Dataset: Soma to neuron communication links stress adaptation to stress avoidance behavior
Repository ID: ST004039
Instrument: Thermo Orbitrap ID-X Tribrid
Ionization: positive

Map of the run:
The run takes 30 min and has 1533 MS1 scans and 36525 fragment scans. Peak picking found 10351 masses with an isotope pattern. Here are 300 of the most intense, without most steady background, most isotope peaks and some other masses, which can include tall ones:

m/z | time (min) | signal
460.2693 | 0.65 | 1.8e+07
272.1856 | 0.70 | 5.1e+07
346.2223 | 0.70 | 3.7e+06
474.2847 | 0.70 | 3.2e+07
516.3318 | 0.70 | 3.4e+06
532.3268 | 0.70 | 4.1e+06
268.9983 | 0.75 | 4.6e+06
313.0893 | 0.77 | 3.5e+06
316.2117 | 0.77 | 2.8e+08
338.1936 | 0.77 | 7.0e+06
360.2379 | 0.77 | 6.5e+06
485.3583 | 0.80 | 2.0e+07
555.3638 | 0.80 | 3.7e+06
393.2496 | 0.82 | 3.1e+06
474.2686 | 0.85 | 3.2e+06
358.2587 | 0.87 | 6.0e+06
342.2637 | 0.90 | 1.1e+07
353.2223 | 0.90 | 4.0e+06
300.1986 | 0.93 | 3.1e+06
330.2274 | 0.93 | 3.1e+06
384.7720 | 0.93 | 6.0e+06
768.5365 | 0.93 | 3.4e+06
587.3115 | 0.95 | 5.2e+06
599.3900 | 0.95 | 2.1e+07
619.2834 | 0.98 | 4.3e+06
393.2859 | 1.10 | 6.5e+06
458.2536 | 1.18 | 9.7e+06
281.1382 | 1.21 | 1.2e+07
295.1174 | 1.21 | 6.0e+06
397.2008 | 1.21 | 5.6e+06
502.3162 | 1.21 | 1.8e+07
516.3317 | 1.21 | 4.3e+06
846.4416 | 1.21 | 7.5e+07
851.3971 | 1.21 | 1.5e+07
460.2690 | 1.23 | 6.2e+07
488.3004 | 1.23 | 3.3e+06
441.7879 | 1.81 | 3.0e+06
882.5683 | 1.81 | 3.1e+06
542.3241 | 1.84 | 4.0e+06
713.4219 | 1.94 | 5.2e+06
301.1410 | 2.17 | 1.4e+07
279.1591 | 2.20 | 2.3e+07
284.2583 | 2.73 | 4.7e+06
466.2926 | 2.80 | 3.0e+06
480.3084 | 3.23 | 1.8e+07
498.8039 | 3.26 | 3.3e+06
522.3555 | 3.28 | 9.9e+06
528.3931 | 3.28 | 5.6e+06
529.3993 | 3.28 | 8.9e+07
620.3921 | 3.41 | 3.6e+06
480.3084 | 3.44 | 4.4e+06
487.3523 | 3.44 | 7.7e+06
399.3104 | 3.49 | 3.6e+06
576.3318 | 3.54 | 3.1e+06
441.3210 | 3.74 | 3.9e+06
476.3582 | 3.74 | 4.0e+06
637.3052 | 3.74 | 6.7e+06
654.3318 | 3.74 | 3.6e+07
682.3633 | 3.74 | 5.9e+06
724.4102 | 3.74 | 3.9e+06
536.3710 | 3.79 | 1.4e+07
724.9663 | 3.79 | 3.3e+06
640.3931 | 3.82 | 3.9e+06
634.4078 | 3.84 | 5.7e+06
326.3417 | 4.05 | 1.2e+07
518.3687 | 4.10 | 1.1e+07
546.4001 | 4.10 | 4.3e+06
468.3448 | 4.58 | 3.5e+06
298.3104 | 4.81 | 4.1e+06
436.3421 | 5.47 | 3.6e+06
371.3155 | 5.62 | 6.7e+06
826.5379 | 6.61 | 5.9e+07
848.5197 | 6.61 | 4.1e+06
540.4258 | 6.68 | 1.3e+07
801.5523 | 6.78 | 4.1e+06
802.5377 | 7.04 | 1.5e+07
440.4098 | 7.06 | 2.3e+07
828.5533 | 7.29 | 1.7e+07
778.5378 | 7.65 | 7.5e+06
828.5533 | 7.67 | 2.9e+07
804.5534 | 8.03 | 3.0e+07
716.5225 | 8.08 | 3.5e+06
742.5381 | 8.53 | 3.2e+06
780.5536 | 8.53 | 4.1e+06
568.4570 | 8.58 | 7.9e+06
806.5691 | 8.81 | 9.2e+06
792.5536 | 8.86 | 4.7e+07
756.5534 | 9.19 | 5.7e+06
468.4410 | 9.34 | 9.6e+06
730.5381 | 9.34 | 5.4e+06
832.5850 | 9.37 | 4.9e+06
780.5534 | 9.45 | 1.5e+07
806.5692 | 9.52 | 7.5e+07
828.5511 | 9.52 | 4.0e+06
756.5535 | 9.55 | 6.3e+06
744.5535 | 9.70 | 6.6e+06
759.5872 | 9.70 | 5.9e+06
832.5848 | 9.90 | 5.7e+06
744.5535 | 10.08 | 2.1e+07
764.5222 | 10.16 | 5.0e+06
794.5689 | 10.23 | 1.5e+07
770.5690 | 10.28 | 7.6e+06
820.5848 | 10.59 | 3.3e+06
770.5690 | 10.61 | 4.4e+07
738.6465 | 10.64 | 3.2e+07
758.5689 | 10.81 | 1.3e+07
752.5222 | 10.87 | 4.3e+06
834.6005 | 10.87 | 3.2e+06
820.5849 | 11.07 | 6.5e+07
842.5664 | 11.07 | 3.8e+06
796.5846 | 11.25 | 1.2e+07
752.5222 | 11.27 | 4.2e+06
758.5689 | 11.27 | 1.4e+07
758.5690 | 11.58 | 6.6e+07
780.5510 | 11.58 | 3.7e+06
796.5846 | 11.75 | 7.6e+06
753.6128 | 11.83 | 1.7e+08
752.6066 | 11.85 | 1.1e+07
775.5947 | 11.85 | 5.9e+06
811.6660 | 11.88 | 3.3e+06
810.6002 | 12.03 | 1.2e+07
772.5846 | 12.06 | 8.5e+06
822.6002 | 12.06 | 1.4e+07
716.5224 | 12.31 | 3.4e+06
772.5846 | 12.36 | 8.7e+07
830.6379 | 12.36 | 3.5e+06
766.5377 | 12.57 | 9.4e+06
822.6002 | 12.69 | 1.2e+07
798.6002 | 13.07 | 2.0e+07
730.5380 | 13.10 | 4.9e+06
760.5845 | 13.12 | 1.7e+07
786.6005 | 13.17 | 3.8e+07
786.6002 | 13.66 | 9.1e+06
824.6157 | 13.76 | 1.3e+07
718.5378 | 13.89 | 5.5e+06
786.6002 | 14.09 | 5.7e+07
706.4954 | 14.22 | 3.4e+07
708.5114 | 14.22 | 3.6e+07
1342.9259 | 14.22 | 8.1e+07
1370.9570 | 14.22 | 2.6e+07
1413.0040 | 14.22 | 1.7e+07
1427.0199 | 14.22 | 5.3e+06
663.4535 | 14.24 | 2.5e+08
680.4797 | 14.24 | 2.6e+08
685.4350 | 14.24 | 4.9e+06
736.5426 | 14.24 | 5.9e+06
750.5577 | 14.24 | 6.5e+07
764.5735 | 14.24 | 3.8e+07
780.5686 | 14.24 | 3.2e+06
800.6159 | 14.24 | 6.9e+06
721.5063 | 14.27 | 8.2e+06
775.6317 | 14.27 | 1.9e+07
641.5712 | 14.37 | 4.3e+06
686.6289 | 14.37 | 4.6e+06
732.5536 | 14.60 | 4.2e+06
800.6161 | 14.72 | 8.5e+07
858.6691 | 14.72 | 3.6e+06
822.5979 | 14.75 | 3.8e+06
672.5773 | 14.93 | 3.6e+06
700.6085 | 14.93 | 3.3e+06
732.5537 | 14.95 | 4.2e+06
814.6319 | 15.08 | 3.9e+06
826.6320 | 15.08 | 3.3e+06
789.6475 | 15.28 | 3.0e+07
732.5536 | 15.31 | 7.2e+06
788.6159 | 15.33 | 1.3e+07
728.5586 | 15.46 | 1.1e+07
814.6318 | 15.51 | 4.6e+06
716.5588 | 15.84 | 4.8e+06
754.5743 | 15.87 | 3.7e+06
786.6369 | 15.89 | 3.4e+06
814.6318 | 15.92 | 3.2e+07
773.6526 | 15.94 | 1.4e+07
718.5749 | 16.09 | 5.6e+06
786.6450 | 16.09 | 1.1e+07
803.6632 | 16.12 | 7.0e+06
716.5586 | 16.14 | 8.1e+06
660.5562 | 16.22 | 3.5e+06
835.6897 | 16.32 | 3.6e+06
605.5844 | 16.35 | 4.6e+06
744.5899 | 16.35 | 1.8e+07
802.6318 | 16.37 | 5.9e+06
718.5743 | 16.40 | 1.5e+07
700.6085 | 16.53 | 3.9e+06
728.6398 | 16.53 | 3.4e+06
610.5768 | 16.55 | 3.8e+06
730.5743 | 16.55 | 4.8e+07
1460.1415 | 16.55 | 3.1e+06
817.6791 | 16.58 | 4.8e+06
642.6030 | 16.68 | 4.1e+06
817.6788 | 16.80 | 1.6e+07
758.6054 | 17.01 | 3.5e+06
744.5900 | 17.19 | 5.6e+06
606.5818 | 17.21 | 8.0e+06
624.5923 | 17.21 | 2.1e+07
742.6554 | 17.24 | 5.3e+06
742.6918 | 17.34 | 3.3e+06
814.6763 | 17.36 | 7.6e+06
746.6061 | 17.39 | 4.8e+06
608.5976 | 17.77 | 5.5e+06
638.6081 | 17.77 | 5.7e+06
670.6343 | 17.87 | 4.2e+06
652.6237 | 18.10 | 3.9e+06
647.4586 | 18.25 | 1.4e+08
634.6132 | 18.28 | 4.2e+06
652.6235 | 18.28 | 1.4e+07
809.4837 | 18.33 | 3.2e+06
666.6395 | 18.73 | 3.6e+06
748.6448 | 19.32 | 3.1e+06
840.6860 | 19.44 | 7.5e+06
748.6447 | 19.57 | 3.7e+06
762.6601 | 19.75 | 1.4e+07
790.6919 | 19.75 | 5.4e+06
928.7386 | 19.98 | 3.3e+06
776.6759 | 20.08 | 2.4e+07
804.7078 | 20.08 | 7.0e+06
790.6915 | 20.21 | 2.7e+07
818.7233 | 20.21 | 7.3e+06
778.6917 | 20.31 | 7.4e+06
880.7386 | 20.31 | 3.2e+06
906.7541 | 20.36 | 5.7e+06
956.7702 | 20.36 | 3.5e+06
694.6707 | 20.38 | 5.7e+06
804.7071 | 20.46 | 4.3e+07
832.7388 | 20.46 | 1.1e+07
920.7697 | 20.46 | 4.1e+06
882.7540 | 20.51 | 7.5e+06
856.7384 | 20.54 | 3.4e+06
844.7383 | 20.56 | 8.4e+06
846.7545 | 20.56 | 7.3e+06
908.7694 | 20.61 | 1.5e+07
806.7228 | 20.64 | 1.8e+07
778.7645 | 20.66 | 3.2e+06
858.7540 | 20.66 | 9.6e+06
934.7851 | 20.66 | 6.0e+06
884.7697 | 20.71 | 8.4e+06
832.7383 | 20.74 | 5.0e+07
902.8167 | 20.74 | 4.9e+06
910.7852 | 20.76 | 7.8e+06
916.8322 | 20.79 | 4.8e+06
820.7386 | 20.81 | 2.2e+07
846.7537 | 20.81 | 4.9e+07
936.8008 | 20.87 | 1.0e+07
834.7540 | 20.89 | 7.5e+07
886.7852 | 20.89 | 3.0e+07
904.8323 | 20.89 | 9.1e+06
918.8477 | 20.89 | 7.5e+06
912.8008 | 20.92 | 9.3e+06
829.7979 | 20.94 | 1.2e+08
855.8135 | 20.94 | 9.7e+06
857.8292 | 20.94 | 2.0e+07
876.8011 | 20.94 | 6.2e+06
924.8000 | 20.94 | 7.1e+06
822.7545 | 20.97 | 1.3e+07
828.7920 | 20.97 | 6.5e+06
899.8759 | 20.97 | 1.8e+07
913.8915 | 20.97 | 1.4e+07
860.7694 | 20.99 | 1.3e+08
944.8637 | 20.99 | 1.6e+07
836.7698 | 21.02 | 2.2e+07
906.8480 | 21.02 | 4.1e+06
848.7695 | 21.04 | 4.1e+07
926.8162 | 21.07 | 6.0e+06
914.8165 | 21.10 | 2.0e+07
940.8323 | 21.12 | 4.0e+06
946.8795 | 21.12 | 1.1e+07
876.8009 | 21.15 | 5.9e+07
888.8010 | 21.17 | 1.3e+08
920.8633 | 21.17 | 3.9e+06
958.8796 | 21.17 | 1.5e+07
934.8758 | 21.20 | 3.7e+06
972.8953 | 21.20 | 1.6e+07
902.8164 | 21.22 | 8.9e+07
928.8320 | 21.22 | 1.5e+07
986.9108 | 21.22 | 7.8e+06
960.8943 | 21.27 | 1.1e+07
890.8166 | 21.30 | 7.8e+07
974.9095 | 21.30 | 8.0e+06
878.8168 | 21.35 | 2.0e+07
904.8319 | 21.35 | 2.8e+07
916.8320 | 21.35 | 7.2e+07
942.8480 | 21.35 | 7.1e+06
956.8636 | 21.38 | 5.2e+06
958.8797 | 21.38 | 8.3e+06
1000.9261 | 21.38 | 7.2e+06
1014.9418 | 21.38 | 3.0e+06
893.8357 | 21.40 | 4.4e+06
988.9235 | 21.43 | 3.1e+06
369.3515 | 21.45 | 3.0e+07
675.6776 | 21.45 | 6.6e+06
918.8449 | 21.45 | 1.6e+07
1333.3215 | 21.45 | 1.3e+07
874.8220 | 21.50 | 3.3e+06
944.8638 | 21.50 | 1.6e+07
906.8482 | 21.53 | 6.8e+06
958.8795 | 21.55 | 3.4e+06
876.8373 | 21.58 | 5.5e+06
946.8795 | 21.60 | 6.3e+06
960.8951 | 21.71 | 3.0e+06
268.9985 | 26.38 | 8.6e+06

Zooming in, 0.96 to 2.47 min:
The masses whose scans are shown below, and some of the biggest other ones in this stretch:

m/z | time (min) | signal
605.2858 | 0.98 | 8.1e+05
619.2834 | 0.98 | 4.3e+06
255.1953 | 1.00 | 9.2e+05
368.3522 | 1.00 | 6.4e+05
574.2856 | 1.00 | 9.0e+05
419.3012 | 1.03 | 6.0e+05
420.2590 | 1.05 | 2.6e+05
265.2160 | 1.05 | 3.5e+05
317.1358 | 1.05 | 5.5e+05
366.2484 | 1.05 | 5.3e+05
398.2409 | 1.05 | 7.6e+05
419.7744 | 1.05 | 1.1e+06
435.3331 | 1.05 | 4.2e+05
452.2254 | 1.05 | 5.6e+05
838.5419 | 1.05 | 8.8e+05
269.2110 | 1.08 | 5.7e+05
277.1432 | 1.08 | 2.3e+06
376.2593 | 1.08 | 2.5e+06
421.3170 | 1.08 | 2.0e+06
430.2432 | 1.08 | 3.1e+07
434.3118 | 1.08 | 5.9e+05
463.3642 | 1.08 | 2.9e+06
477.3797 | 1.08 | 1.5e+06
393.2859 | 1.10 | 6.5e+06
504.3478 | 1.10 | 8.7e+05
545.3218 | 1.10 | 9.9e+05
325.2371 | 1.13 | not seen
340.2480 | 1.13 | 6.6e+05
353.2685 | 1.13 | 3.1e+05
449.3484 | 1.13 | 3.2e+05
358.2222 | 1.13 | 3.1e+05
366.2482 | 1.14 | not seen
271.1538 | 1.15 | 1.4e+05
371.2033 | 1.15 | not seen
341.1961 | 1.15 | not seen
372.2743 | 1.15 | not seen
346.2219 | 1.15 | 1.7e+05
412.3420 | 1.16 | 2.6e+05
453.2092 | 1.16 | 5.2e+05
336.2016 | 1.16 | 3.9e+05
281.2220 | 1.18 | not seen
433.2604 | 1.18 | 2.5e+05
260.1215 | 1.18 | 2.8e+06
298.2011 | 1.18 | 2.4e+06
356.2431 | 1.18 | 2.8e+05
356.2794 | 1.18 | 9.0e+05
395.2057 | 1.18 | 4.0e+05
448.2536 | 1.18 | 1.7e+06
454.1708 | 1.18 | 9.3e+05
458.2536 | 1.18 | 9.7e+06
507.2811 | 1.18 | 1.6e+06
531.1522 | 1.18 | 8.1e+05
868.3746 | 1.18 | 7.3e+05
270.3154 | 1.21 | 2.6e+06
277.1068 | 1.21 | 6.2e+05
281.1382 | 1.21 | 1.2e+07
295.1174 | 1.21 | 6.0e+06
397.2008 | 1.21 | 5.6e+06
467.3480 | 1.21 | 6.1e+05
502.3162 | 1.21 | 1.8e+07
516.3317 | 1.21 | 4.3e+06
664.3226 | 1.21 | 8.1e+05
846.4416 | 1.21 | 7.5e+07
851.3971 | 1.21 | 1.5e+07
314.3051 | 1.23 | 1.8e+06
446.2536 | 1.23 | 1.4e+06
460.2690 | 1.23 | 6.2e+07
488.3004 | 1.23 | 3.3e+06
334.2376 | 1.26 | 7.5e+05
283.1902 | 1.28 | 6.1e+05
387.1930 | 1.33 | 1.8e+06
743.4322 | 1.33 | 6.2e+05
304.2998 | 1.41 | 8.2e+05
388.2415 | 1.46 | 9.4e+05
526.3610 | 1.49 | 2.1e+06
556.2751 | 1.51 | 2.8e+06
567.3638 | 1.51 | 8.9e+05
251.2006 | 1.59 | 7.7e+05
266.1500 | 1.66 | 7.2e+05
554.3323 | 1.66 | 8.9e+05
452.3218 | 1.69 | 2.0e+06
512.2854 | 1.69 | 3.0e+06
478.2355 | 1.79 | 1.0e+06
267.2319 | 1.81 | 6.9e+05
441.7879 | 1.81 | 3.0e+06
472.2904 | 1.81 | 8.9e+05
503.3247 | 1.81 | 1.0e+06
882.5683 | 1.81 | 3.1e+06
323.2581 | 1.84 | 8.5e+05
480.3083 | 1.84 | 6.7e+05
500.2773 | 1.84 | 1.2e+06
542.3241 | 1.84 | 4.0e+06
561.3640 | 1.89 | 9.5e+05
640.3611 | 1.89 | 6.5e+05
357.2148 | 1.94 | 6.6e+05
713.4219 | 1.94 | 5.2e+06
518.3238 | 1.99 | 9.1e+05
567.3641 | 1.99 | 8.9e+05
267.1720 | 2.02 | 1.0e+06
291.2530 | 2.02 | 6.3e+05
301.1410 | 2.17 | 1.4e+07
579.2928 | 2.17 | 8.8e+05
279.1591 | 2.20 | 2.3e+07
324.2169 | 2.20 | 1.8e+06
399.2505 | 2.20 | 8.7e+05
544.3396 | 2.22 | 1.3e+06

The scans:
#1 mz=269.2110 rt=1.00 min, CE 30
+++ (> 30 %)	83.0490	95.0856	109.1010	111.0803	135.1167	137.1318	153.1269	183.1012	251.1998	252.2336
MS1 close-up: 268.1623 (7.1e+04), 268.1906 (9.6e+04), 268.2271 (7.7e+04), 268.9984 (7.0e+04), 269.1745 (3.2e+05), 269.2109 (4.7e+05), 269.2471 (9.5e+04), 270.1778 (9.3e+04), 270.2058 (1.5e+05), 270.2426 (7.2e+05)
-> Ion C16H29O3+, likely [M+H]+ of C16H28O3; structure open. The spectrum may be mixed.
Assigned peaks: 83.0490: C5H7O+; 95.0856: C7H11+; 109.1010: C8H13+; 111.0803: C7H11O+; 135.1167: C10H15+; 137.1318: C10H17+; 153.1269: C10H17O+; 183.1012: C10H15O3+ loss of C6H14; 251.1998: C16H27O2+ loss of H2O

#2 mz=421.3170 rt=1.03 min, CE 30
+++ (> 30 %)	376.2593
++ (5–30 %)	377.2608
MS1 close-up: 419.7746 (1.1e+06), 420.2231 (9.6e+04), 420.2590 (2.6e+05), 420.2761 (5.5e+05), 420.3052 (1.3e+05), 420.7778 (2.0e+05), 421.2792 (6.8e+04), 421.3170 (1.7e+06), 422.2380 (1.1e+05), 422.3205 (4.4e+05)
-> Best ion formula, uncertain: C23H41N4O3+. This scan alone may not settle the call.
Assigned peaks: 376.2593: C21H34N3O3+ loss of C2H7N

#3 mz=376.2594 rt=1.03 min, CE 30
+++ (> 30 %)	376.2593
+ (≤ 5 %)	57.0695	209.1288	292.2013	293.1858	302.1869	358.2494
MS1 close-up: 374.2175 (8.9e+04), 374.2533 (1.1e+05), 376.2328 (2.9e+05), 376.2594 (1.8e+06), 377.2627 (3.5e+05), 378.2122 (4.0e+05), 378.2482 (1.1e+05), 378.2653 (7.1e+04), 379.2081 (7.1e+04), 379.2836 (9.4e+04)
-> Elutes with scan 2, which has this ion among its fragments, so it may be a piece formed before the scan. From this scan alone: The ion is C21H34N3O3+. Class: Benzene and substituted derivatives.
Assigned peaks: 57.0695: C4H9+; 209.1288: C11H17N2O2+; 292.2013: C16H26N3O2+ loss of C5H8O; 293.1858: C16H25N2O3+ loss of C5H9N; 302.1869: C19H26O3+•; 358.2494: C21H32N3O2+ loss of H2O; 376.2593: C21H34N3O3+ (precursor)

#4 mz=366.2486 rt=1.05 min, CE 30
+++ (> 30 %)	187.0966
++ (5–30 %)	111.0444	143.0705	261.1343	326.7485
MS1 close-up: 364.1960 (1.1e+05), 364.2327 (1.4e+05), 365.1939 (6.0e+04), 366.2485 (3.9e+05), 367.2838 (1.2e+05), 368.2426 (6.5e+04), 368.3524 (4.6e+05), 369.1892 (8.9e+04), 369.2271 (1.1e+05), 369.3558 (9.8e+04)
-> Best ion formula, uncertain: C17H36NO7+.
Assigned peaks: 111.0444: C6H7O2+; 143.0705: C7H11O3+; 187.0966: C9H15O4+

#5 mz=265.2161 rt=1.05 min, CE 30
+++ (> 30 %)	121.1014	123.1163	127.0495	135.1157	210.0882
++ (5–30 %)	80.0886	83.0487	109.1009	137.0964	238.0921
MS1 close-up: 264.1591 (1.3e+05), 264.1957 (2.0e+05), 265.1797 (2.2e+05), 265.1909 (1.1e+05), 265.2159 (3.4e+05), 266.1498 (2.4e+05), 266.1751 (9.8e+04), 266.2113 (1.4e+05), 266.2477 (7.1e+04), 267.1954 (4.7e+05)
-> Best ion formula, uncertain: C17H29O2+.

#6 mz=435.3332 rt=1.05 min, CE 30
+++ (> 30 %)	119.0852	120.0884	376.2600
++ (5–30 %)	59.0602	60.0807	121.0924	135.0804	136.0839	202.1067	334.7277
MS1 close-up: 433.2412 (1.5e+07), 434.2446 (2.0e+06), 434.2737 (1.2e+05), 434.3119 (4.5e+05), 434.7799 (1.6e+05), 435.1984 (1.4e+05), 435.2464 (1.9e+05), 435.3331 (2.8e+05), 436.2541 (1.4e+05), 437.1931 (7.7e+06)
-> Precursor loses C3H9N to 376.2600. By mass alone: 135.0804 C9H11O+, 119.0852 C9H11+, 60.0807 C3H10N+, 59.0602 C2H7N2+. No formula scored well. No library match. The spectrum may be mixed.

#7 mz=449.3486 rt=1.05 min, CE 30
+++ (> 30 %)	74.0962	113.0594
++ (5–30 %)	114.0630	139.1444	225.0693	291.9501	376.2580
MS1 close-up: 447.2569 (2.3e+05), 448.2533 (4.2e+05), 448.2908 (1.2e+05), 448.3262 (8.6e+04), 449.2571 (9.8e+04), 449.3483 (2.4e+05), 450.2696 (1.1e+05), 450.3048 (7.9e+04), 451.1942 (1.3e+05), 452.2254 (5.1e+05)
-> Tentative formulas, best first: C25H45N4O3+ 0.69. Top candidate: [M+H]+ of C25H44N4O3. Under C25H45N4O3+: assigned ions: 376.2580 C21H34N3O3+, 113.0594 C6H9O2+, 74.0962 C4H12N+. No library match.

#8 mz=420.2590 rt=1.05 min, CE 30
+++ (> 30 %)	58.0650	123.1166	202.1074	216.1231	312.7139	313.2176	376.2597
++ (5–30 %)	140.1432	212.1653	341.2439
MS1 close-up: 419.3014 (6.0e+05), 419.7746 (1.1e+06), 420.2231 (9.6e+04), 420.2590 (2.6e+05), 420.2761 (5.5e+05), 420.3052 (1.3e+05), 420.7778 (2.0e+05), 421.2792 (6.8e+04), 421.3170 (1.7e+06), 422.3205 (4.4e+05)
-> By mass alone: 140.1432 C9H18N+, 123.1166 C9H15+, 58.0650 C3H8N+. No formula scored well. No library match. The spectrum may be mixed.

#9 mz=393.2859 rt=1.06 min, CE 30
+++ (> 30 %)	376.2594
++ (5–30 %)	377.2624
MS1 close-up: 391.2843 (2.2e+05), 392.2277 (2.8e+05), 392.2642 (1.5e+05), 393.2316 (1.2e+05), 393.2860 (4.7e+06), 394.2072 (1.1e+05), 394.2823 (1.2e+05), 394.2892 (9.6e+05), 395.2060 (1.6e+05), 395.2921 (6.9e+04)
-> Best ion formula, uncertain: C21H37N4O3+.
Structure candidates for C21H33N3O3 [M+NH4]+, most likely first: CC(C)(C)C(=O)Nc1cc(NC(=O)C(C)(C)C)cc(NC(=O)C(C)(C)C)c1 (0.46); other (0.54)
Assigned peaks: 376.2594: C21H34N3O3+ loss of NH3

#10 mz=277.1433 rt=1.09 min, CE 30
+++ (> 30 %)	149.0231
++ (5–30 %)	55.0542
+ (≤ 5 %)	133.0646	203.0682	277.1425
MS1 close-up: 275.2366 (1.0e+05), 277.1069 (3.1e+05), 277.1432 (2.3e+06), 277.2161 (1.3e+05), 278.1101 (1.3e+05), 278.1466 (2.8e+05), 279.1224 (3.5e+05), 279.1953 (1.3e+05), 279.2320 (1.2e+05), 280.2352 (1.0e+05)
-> The ion is C16H21O4+. Class: Benzene and substituted derivatives.
Assigned peaks: 55.0542: C4H7+; 149.0231: C8H5O3+; 277.1425: C16H21O4+ (precursor)

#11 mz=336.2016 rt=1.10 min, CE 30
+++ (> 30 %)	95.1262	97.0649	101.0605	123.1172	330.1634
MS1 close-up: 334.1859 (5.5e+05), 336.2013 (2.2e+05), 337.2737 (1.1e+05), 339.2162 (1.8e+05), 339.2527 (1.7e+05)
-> Best ion formula, uncertain: C15H30NO7+. This scan alone may not settle the call.
Assigned peaks: 97.0649: C6H9O+; 101.0605: C5H9O2+; 123.1172: C9H15+

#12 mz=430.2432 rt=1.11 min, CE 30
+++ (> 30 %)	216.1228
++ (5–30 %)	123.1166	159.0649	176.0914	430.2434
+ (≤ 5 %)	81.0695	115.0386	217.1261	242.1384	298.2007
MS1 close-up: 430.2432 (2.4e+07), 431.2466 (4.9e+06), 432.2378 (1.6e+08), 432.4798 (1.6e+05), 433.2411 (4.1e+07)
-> The ion is C21H36NO8+. Class: Carboxylic acids and derivatives.
Assigned peaks: 115.0386: C5H7O3+; 123.1166: C9H15+; 159.0649: C7H11O4+; 176.0914: C7H14NO4+; 216.1228: C10H18NO4+; 430.2434: C21H36NO8+ (precursor)

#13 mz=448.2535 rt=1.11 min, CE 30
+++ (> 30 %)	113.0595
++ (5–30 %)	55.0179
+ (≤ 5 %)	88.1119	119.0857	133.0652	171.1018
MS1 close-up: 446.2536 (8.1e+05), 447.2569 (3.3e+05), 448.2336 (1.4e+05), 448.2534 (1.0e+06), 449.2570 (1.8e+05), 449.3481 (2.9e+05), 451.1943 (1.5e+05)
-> The ion is C21H38NO9+. This ion alone may not settle the call.
Assigned peaks: 55.0179: C3H3O+; 113.0595: C6H9O2+; 133.0652: C9H9O+

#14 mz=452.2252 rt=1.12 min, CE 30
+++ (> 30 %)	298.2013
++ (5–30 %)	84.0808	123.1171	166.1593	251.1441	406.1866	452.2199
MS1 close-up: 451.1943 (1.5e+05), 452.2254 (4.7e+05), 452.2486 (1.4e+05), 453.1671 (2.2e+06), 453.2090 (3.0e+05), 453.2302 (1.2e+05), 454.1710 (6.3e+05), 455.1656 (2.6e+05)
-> Ion C21H35NNaO8+, likely [M+Na]+ of C21H35NO8; structure open. This scan alone may not settle the call.
Structure candidates for C21H35NO8 [M+Na]+, most likely first: COC(=O)CCC(=O)OCCN1C(C)(C)CC(OC(=O)CCC(=O)OC)CC1(C)C (0.37); other (0.63)
Assigned peaks: 84.0808: C5H10N+; 123.1171: C9H15+; 166.1593: C11H20N+; 298.2013: C16H28NO4+; 452.2199: C21H35NNaO8+ (precursor)

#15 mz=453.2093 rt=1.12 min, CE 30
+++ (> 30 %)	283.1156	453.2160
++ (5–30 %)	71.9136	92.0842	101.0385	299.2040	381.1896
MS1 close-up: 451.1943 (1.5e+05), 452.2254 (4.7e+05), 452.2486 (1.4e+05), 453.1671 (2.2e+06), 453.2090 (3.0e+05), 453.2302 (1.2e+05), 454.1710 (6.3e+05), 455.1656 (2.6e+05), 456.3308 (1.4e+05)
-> By mass alone: 101.0385 C8H5+. No formula scored well. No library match. The spectrum may be mixed.

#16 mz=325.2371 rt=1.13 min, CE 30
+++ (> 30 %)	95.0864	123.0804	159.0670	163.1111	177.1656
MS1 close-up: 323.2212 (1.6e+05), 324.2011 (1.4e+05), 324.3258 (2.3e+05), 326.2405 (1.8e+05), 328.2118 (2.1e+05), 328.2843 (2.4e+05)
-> The ion is C19H33O4+. This scan alone may not settle the call.
Assigned peaks: 95.0864: C7H11+; 123.0804: C8H11O+; 163.1111: C11H15O+

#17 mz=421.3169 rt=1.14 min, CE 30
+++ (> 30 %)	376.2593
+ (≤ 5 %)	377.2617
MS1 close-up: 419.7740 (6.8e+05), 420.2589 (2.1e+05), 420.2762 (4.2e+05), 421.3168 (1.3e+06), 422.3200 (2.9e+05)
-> Best ion formula, uncertain: C23H41N4O3+. This scan alone may not settle the call.
Assigned peaks: 376.2593: C21H34N3O3+ loss of C2H7N

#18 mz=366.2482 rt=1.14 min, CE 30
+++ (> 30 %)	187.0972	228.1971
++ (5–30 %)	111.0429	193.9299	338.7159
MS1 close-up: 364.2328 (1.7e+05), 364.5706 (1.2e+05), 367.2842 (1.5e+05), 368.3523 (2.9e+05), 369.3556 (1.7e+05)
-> Best ion formula, uncertain: C17H36NO7+. This scan alone may not settle the call.

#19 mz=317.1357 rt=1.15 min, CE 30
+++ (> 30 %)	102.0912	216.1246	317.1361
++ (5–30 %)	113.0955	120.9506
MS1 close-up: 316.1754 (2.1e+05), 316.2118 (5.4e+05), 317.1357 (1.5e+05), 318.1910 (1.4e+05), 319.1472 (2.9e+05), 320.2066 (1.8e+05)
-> Best ion formula, uncertain: C16H22NaO5+. This ion alone may not settle the call.

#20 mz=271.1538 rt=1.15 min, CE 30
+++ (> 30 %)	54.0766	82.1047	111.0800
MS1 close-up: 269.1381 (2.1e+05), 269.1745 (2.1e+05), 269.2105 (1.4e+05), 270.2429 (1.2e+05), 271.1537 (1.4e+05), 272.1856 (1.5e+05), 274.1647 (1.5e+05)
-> Best ion formula, uncertain: C14H23O5+. This ion alone may not settle the call.

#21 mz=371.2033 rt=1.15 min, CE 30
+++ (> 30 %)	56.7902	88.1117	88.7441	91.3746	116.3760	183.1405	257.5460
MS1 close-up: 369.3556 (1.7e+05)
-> Best ion formula, uncertain: C17H32NaO7+. This ion alone may not settle the call. Much of the strong signal is not assigned to this ion.

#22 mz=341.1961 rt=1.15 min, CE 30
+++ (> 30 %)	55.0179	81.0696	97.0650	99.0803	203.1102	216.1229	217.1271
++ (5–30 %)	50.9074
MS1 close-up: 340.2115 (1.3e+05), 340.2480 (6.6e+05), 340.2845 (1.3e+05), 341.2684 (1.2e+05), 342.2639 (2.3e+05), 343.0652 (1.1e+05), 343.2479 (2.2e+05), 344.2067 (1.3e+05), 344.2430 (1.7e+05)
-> Best ion formula, uncertain: C18H29O6+. This scan alone may not settle the call.
Structure candidates for C18H28O6 [M+H]+, most likely first: C=CC(=O)OCC1(CC)COC(C(C)(CC)COC(=O)C=C)OC1 (0.30); C=CC(=O)OCCC1(CC)COC(C(C)(C)COC(=O)C=C)OC1 (0.03); other (0.67)
Assigned peaks: 55.0179: C3H3O+; 81.0696: C6H9+; 97.0650: C6H9O+; 99.0803: C6H11O+

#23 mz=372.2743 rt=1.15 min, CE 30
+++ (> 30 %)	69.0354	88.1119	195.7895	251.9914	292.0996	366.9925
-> Best ion formula, uncertain: C20H38NO5+. Much of the strong signal is not assigned to this ion.

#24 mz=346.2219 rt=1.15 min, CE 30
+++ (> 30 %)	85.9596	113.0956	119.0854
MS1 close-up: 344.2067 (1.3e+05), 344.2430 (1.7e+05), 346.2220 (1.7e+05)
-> Best ion formula, uncertain: C17H32NO6+. This scan alone may not settle the call.
Assigned peaks: 113.0956: C7H13O+; 119.0854: C9H11+

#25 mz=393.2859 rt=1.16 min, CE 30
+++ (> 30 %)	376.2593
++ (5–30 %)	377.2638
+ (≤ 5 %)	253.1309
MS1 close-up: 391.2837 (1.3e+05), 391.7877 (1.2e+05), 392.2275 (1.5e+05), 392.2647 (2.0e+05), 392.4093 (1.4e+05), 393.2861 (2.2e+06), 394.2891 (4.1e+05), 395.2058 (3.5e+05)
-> Best ion formula, uncertain: C21H37N4O3+.
Assigned peaks: 376.2593: C21H34N3O3+ loss of NH3

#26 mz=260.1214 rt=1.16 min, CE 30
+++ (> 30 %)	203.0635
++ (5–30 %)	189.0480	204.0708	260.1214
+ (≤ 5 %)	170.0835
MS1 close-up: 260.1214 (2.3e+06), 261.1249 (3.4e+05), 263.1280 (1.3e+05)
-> Formula only (level 4): ion C14H18N3S+; adduct uncertain.
Assigned peaks: 189.0480: C10H9N2S+ loss of C4H9N; 203.0635: C11H11N2S+ loss of C3H7N; 260.1214: C14H18N3S+ (precursor)

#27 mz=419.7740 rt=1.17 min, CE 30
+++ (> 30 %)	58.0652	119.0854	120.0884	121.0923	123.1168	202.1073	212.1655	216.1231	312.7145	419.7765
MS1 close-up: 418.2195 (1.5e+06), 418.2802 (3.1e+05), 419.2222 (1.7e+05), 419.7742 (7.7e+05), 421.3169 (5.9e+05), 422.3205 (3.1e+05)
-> Reads as multiply charged ion. This ion alone may not settle the call.

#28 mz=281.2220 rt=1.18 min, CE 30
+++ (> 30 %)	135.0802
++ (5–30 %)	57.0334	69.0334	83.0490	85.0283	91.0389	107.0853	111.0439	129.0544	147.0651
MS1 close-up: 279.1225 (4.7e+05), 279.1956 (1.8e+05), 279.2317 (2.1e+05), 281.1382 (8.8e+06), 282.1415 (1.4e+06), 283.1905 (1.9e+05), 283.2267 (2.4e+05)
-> Best ion formula, uncertain: C16H29N2O2+. This ion alone may not settle the call.
Assigned peaks: 57.0334: C3H5O+; 69.0334: C4H5O+; 83.0490: C5H7O+; 85.0283: C4H5O2+; 107.0853: C8H11+; 111.0439: C6H7O2+; 135.0802: C9H11O+

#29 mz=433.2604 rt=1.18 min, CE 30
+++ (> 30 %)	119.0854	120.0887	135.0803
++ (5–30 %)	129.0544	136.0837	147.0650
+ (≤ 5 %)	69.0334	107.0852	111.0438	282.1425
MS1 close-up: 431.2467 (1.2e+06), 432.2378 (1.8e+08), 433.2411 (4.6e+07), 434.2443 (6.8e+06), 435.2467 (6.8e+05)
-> By mass alone: 147.0650 C6H11O4+, 135.0803 C9H11O+, 129.0544 C6H9O3+, 119.0854 C9H11+. No formula scored well. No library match. The spectrum may be mixed.

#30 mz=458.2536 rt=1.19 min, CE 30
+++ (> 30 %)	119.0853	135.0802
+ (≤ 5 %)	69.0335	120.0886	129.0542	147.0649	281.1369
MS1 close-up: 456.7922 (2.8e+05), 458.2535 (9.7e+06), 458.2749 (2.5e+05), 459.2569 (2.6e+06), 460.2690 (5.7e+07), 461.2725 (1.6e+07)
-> Precursor ion composition C26H36NO6+; no structure assigned.
Assigned peaks: 119.0853: C9H11+; 129.0542: C6H9O3+; 135.0802: C9H11O+; 147.0649: C6H11O4+

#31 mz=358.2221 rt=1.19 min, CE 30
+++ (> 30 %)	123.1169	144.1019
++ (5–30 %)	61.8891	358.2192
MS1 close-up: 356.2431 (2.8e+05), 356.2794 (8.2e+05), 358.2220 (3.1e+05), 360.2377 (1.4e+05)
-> Best ion formula, uncertain: C18H32NO6+.
Assigned peaks: 123.1169: C9H15+; 144.1019: C7H14NO2+; 358.2192: C18H32NO6+ (precursor)

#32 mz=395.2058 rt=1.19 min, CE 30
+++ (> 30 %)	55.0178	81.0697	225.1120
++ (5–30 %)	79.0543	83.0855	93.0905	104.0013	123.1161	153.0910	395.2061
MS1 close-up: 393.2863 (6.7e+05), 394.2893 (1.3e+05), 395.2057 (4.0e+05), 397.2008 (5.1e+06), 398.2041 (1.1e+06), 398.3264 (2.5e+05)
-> Best ion formula, uncertain: C21H31O7+.
Assigned peaks: 55.0178: C3H3O+; 79.0543: C6H7+; 81.0697: C6H9+; 83.0855: C6H11+; 123.1161: C9H15+; 153.0910: C9H13O2+; 225.1120: C12H17O4+; 395.2061: C21H31O7+ (precursor)

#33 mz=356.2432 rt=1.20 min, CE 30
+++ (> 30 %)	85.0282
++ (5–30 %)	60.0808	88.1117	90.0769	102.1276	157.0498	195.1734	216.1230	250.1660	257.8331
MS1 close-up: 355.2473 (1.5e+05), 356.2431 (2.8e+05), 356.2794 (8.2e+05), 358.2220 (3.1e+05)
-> The ion is C19H34NO5+. Class: Fatty Acyls.
Assigned peaks: 60.0808: C3H10N+; 85.0282: C4H5O2+; 88.1117: C5H14N+; 102.1276: C6H16N+; 157.0498: C7H9O4+; 195.1734: C13H23O+; 216.1230: C10H18NO4+

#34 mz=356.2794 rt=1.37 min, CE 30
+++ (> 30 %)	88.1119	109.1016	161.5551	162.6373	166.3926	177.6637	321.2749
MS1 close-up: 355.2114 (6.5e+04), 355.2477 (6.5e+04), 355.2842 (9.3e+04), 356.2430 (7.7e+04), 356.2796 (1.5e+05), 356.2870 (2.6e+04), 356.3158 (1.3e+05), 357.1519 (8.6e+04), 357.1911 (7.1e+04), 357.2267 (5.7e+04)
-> Best ion formula, uncertain: C20H38NO4+. Much of the strong signal is not assigned to this ion. The spectrum may be mixed.

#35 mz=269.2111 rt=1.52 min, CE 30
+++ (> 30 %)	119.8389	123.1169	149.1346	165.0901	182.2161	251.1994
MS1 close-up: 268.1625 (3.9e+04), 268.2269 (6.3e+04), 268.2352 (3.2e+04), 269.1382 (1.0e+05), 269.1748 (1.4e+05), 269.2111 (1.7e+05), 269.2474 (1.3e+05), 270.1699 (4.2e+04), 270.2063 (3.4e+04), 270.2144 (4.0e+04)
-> Best ion formula, uncertain: C16H29O3+. Much of the strong signal is not assigned to this ion. The spectrum may be mixed.

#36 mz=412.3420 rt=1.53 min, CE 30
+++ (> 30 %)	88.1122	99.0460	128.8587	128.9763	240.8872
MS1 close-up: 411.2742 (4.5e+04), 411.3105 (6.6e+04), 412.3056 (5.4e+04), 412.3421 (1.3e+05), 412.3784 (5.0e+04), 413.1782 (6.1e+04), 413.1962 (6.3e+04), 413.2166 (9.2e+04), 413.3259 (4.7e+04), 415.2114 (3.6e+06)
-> The ion is C24H46NO4+. This scan alone may not settle the call. Much of the strong signal is not assigned to this ion. The spectrum may be mixed.

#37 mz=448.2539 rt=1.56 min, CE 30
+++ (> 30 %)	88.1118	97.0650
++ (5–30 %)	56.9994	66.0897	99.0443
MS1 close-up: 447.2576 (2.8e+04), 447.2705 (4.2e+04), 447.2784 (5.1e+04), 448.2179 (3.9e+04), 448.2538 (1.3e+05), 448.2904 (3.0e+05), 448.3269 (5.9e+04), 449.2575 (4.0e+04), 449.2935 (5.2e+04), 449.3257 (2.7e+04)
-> Best ion formula, uncertain: C21H38NO9+. This ion alone may not settle the call. The spectrum may be mixed.
Assigned peaks: 88.1118: C5H14N+; 97.0650: C6H9O+; 99.0443: C5H7O2+

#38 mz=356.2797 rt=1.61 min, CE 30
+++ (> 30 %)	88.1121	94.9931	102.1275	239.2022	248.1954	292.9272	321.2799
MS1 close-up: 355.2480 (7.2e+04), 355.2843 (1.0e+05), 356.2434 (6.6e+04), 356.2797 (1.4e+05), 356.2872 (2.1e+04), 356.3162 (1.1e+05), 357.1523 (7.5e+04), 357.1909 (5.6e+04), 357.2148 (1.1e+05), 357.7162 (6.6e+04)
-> Best ion formula, uncertain: C20H38NO4+. This scan alone may not settle the call. Much of the strong signal is not assigned to this ion. The spectrum may be mixed.

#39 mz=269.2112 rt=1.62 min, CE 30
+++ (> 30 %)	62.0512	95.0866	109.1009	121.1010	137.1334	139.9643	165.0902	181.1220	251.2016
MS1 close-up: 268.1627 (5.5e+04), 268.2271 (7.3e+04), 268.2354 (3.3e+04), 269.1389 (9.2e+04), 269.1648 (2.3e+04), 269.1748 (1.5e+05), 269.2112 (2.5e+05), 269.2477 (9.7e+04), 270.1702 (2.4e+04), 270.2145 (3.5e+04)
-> A weak lead: FA 16:2;O, C16H28O3, [M+H]+. The spectrum may be mixed.

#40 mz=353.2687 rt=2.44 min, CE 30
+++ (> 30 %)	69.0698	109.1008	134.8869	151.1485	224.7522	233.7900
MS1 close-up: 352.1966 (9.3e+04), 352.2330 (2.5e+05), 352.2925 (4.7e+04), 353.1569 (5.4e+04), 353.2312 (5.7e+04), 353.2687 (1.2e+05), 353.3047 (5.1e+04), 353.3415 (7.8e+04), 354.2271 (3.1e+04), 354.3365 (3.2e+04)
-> Best ion formula, uncertain: C21H37O4+. This scan alone may not settle the call. The spectrum may be mixed.
Assigned peaks: 69.0698: C5H9+; 109.1008: C8H13+; 151.1485: C11H19+

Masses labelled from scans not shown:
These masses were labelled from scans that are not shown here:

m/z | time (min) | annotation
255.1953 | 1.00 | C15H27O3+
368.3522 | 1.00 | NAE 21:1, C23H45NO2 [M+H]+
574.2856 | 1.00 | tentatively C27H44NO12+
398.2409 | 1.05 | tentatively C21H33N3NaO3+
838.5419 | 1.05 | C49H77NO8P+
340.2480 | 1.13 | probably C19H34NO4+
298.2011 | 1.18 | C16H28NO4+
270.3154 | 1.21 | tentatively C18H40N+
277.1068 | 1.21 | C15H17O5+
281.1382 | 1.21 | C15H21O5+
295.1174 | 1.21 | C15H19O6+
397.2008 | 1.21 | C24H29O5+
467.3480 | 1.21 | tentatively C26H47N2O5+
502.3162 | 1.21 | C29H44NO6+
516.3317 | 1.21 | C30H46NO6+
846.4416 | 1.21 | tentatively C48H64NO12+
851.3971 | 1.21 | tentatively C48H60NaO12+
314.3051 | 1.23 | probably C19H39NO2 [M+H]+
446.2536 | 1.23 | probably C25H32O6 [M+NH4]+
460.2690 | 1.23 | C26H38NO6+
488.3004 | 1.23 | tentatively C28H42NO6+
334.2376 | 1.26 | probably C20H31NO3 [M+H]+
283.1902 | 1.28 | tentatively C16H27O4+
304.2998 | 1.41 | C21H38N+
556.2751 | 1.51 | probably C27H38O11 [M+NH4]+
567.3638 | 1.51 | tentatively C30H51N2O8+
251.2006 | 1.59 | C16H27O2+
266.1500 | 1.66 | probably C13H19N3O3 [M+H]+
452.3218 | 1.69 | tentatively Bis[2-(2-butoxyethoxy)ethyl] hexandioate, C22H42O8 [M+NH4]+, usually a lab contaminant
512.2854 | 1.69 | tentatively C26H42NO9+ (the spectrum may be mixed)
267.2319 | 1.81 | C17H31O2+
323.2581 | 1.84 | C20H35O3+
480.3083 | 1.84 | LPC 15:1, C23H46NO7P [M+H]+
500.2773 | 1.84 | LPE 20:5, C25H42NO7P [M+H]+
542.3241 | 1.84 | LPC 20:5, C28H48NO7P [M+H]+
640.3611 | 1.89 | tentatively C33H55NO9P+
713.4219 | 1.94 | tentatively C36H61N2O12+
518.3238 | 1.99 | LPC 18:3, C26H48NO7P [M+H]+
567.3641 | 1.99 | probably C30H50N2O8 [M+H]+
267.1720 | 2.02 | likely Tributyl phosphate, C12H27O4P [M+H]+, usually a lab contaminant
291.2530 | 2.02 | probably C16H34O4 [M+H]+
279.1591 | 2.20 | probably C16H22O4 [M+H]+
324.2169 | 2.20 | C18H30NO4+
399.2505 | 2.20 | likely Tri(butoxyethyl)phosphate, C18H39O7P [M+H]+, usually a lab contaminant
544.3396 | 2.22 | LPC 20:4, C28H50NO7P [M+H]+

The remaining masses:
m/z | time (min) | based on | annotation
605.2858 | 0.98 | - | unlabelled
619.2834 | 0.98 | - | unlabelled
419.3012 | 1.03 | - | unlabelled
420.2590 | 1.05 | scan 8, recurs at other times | unlabelled (perhaps background, or a peak's tail)
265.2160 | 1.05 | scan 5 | tentatively C17H29O2+
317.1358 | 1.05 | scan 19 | tentatively C16H22NaO5+
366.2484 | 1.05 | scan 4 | tentatively C17H36NO7+
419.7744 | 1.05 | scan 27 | probably a multiply charged ion
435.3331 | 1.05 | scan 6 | unlabelled
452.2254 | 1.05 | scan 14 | probably C21H35NO8 [M+Na]+
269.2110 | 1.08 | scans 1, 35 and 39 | tentatively FA 16:2;O, C16H28O3 [M+H]+ (the spectrum may be mixed)
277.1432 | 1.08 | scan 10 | C16H21O4+
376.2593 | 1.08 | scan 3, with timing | C21H34N3O3+, probably an in-source fragment of the molecule that gives 393.2859 (tentatively C21H37N4O3+)
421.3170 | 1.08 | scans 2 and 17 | tentatively C23H41N4O3+
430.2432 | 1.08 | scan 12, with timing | probably [M+H]+ of the molecule that gives 452.2254 (C21H35NO8)
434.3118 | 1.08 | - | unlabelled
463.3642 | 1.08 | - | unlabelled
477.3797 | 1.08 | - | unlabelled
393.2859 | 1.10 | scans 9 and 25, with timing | probably [M+NH4]+ of the molecule that gives 398.2409 (tentatively C21H33N3O3)
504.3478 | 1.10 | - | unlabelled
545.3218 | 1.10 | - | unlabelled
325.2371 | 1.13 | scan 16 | probably C19H33O4+ (not in the survey scan, so doubtful)
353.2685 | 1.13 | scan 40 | tentatively C21H37O4+ (the spectrum may be mixed)
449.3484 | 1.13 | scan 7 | unlabelled
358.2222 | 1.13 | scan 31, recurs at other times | tentatively C18H32NO6+ (perhaps background, or a peak's tail)
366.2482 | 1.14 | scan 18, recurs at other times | tentatively C17H36NO7+ (not in the survey scan, so doubtful) (perhaps background, or a peak's tail)
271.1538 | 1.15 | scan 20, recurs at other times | tentatively C14H23O5+ (perhaps background, or a peak's tail)
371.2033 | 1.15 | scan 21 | tentatively C17H32NaO7+ (the spectrum may be mixed) (not in the survey scan, so doubtful)
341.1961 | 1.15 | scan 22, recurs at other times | tentatively C18H29O6+ (not in the survey scan, so doubtful) (perhaps background, or a peak's tail)
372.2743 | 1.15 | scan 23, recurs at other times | tentatively C20H38NO5+ (the spectrum may be mixed) (not in the survey scan, so doubtful) (perhaps background, or a peak's tail)
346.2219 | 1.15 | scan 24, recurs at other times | tentatively C17H32NO6+ (perhaps background, or a peak's tail)
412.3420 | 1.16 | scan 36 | probably C24H46NO4+ (the spectrum may be mixed)
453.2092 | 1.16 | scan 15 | unlabelled
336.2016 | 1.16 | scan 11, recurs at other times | tentatively C15H30NO7+ (perhaps background, or a peak's tail)
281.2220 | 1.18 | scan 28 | tentatively C16H29N2O2+ (not in the survey scan, so doubtful)
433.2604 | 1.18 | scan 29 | unlabelled
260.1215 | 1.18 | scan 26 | C14H18N3S+
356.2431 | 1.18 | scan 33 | C19H34NO5+
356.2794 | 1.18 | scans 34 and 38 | tentatively C20H38NO4+ (the spectrum may be mixed)
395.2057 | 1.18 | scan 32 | tentatively C21H31O7+
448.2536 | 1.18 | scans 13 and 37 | probably C21H38NO9+
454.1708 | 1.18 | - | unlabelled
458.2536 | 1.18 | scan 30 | C26H36NO6+
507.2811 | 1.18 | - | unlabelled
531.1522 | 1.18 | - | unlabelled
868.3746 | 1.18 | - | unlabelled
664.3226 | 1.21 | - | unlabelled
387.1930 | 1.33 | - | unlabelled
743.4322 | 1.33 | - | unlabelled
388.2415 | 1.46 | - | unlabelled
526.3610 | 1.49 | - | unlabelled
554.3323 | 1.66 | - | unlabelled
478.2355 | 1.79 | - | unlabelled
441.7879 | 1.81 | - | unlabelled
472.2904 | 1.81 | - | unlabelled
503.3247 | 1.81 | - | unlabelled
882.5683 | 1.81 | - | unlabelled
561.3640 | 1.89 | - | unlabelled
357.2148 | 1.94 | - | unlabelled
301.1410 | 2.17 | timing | probably [M+Na]+ of the molecule that gives 279.1591 (C16H22O4)
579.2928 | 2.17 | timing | probably [2M+Na]+ of the molecule that gives 279.1591 (C16H22O4)

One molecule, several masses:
- At 1.05 min, 2 masses probably come from one molecule, C21H35NO8: 452.2254 [M+Na]+ and 430.2432 [M+H]+.
- At 1.05 min, 2 masses probably come from one molecule, C21H33N3O3: 398.2409 [M+Na]+ and 393.2859 [M+NH4]+.
- At 2.20 min, 3 masses probably come from one molecule, C16H22O4: 279.1591 [M+H]+, 301.1410 [M+Na]+ and 579.2928 [2M+Na]+.